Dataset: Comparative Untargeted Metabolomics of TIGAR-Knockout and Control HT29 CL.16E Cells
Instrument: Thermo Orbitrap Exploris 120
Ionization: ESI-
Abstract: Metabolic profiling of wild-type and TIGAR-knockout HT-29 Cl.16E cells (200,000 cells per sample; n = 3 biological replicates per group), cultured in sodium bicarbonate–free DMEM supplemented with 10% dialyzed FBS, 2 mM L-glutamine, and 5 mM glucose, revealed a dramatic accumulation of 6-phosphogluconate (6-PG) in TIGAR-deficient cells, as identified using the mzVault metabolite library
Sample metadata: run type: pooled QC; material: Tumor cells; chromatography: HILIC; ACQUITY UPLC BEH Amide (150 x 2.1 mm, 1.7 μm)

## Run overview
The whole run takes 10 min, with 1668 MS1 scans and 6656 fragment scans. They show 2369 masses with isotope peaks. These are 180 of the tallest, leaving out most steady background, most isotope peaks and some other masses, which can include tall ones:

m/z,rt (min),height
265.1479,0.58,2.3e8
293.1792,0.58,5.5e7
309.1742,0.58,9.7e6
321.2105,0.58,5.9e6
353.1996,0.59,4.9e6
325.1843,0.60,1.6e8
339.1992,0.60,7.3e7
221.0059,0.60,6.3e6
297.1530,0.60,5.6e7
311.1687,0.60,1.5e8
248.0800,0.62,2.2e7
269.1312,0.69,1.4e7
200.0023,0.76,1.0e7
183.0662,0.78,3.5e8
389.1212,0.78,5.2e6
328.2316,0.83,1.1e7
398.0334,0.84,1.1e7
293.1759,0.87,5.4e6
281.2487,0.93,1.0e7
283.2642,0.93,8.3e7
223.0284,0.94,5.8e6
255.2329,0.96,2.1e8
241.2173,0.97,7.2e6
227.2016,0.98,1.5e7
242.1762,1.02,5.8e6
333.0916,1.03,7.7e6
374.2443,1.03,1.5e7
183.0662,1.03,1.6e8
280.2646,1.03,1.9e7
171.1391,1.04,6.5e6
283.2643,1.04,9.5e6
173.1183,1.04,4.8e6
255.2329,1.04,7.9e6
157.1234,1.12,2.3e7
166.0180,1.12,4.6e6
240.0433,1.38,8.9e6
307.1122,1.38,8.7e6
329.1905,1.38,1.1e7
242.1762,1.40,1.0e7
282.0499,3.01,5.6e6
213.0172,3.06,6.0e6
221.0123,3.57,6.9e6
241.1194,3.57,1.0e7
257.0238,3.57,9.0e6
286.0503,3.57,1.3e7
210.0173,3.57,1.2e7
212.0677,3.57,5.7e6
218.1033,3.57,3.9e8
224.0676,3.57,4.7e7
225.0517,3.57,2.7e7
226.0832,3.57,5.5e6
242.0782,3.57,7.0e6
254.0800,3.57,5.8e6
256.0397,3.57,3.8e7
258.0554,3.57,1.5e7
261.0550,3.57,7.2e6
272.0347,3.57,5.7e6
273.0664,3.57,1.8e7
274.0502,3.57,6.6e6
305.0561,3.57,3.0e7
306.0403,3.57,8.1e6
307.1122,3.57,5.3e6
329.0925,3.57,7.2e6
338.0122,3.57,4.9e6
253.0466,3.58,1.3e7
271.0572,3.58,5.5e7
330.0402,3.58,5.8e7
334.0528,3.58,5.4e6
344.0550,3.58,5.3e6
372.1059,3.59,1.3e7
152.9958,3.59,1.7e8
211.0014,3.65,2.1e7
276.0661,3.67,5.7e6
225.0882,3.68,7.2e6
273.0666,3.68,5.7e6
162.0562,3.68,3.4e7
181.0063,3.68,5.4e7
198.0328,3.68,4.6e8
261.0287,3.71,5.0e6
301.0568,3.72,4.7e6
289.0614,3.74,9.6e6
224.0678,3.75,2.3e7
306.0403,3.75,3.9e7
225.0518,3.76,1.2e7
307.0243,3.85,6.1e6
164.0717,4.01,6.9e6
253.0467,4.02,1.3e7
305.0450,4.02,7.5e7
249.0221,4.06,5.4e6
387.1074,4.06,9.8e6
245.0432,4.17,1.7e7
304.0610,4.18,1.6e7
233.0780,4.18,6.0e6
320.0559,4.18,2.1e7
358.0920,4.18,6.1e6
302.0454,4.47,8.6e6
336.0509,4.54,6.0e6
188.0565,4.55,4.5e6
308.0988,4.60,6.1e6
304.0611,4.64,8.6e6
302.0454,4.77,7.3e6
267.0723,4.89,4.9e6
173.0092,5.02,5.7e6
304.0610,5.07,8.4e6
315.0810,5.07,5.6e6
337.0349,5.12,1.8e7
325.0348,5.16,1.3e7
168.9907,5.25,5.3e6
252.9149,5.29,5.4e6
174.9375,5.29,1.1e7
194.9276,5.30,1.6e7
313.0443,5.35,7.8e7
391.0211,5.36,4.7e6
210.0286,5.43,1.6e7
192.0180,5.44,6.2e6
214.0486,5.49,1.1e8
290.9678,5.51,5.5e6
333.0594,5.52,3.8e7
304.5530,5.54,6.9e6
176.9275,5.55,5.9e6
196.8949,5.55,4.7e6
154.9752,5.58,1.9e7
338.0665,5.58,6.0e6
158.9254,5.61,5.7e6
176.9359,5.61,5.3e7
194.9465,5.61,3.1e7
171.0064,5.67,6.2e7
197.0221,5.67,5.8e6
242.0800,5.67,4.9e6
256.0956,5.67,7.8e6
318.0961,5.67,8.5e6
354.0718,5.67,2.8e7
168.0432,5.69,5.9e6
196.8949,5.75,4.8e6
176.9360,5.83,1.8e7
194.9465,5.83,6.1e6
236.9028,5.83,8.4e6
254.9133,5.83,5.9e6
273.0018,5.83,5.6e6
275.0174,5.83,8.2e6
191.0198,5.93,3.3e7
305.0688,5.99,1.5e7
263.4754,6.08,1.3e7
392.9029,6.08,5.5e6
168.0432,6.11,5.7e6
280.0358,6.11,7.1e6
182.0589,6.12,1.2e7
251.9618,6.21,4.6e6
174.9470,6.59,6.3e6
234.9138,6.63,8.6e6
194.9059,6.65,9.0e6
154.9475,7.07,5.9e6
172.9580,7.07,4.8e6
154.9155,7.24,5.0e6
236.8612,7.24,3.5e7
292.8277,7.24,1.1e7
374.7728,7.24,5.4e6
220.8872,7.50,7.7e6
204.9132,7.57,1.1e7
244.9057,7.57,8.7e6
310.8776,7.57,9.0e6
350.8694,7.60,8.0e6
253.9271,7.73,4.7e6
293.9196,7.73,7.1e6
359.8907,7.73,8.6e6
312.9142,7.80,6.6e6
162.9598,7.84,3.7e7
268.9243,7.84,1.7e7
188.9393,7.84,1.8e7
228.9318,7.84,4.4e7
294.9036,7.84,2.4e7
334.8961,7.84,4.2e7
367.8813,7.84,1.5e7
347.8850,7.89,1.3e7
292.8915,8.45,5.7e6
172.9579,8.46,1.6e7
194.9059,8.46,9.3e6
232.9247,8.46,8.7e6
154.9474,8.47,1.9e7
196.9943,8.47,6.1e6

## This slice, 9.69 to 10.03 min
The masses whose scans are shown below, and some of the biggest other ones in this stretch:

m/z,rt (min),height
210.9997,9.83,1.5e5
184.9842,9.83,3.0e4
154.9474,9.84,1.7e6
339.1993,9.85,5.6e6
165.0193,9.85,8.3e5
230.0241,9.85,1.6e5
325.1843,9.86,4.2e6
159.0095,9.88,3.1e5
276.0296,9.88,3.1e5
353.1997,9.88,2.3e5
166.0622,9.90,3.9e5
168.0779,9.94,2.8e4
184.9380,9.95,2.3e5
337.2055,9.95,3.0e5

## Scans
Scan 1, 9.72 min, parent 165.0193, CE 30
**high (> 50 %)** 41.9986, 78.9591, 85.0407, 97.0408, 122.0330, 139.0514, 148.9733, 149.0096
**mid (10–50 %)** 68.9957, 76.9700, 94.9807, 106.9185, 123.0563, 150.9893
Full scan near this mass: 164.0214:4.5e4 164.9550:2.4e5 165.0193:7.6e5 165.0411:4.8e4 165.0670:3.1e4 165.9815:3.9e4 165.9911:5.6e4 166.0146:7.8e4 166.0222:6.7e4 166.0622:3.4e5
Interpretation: Ion C8H5O4-, likely [M-H]- of C8H6O4; structure open. Some main peaks are unassigned, so the spectrum may be mixed.

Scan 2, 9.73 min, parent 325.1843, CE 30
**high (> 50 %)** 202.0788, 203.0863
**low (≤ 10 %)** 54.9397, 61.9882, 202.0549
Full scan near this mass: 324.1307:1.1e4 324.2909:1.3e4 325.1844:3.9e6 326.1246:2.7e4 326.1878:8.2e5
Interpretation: Tentative formulas, best first: C19H22FN4- 0.88. The first would be C19H23FN4 as [M-H]-. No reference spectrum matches.

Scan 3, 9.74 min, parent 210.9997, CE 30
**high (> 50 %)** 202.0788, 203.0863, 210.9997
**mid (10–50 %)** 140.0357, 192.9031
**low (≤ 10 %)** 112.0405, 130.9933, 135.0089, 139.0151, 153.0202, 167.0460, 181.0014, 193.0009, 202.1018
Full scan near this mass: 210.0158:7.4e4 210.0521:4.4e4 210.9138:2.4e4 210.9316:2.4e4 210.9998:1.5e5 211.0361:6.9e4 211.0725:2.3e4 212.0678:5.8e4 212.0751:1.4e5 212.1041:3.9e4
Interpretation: Ion C7H3N2O6-, likely [M-H]- of C7H4N2O6; structure open. Some main peaks are unassigned, so the spectrum may be mixed. The spectrum may be mixed.

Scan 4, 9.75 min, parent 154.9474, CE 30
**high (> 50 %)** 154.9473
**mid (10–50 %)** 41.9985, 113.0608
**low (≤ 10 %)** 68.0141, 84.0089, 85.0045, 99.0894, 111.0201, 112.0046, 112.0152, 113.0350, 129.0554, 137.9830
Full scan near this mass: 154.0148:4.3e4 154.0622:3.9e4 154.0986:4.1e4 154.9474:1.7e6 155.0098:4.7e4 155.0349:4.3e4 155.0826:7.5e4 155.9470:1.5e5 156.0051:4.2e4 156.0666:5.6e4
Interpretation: No formula scored well. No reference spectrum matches.

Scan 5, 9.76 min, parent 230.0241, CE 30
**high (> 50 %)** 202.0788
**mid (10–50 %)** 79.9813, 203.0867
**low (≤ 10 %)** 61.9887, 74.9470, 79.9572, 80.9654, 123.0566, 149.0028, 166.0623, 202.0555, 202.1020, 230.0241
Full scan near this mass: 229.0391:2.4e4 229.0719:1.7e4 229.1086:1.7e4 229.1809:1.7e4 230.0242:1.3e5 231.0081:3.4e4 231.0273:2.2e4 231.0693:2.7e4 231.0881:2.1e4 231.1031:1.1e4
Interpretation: Fragments: 149.0028 C3H5N2O3S-, 123.0566 C6H7N2O-, 80.9654 HO3S-. Ion formula C7H8N3O4S-; adduct and structure open. Some main peaks are unassigned, so the spectrum may be mixed.

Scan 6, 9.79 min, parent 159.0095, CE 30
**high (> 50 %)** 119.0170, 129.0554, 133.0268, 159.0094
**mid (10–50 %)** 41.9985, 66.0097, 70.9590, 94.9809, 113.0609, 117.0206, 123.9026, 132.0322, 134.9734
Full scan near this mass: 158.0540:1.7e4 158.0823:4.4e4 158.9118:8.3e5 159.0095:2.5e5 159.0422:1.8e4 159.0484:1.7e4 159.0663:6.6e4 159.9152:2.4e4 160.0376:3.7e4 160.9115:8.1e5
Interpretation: No formula scored well. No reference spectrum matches. The spectrum may be mixed.

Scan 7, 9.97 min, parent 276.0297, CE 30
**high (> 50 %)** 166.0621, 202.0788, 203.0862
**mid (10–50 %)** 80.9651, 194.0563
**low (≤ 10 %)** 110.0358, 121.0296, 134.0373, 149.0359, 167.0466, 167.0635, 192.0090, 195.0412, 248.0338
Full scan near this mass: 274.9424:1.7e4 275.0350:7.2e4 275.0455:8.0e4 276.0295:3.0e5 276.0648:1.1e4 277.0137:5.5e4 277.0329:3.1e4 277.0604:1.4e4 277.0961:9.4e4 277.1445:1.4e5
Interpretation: Fragments: 194.0563 C8H8N3O3-, 166.0621 C7H8N3O2-, 80.9651 HO3S-. Tentative composition C8H10N3O6S-. Some main peaks are unassigned, so the spectrum may be mixed.

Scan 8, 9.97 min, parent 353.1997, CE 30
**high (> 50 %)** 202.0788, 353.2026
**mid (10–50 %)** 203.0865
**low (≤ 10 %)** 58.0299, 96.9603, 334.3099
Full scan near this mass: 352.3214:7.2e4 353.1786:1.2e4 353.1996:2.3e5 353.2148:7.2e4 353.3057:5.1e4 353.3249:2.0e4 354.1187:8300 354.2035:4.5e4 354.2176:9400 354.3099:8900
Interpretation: Reads as copper adduct ion (CuC16H36NO3-).

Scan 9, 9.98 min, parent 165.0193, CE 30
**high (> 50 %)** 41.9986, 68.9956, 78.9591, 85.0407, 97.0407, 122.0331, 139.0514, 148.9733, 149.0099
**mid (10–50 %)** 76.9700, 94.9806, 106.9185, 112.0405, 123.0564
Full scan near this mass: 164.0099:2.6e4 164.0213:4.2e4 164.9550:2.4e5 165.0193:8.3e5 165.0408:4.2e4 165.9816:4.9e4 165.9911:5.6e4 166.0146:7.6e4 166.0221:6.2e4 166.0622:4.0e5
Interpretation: Ion C8H5O4-, likely [M-H]- of C8H6O4; structure open. Some main peaks are unassigned, so the spectrum may be mixed.

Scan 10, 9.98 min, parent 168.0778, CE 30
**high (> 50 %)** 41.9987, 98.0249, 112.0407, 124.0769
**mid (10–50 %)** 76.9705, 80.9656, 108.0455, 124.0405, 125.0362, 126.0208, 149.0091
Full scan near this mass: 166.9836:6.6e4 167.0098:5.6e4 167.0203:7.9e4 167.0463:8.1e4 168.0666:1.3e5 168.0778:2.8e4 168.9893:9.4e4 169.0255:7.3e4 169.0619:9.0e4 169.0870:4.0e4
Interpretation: Fragment formulas: 125.0362 C5H5N2O2-, 112.0407 C5H6NO2-, 98.0249 C4H4NO2-, 41.9987 CNO-. Ion C7H10N3O2-, likely [M-H]- of C7H11N3O2; structure open. The spectrum may be mixed.

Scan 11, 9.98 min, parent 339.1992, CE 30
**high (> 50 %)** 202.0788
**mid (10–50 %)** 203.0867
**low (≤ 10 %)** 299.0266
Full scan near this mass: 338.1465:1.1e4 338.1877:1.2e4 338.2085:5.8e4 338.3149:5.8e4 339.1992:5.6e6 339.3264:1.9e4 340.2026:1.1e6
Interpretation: Tentative formulas, best first: C20H24FN4- 0.14. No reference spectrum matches.

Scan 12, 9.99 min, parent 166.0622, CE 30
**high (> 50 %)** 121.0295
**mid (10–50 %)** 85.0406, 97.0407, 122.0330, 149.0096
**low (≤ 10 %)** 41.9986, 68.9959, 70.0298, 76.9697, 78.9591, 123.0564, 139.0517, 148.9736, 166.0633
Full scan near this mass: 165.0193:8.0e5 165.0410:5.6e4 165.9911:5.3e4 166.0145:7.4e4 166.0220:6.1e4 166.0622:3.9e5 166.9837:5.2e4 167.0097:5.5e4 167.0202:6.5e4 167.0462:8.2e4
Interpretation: Assigned ions: 97.0407 C4H5N2O-, 85.0406 C3H5N2O-. Ion formula C7H8N3O2-; adduct and structure open.

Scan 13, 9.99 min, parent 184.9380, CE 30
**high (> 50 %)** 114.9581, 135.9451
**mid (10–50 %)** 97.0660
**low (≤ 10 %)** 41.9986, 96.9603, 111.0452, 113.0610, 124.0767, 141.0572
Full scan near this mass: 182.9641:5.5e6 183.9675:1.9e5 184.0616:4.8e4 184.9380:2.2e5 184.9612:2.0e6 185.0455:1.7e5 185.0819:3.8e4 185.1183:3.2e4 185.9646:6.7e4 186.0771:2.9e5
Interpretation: No formula scored well. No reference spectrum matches. The spectrum may be mixed.

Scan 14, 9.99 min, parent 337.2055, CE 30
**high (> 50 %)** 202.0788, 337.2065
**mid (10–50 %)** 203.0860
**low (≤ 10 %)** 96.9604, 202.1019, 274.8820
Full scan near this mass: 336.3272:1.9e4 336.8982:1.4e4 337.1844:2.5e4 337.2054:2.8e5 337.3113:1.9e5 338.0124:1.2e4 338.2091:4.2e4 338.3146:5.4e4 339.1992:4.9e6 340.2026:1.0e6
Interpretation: Reads as calcium adduct ion (CaC18H33O3-).

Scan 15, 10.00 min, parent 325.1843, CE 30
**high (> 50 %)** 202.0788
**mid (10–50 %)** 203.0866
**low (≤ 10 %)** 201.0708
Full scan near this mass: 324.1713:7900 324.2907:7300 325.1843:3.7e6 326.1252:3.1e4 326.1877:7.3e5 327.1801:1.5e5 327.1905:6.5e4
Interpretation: Tentative formulas, best first: C19H22FN4- 0.88. The first would be C19H23FN4 as [M-H]-. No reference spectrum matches.

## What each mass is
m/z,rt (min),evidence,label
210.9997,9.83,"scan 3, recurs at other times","probably C7H4N2O6 [M-H]- (the spectrum may be mixed) (perhaps background, or a peak's tail)"
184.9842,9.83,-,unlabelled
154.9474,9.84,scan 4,unlabelled
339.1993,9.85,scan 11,unlabelled
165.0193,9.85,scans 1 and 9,probably C8H6O4 [M-H]- (the spectrum may be mixed)
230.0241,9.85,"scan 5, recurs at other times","probably C7H8N3O4S- (the spectrum may be mixed) (perhaps background, or a peak's tail)"
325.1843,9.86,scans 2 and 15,unlabelled
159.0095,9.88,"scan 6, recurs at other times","unlabelled (perhaps background, or a peak's tail)"
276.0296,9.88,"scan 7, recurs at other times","tentatively C8H10N3O6S- (the spectrum may be mixed) (perhaps background, or a peak's tail)"
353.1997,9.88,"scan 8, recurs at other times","probably a copper adduct ion (perhaps background, or a peak's tail)"
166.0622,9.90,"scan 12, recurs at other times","probably C7H8N3O2- (perhaps background, or a peak's tail)"
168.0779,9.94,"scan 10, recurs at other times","probably C7H11N3O2 [M-H]- (the spectrum may be mixed) (perhaps background, or a peak's tail)"
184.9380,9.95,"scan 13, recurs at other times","unlabelled (perhaps background, or a peak's tail)"
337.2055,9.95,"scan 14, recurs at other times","probably a calcium adduct ion (perhaps background, or a peak's tail)"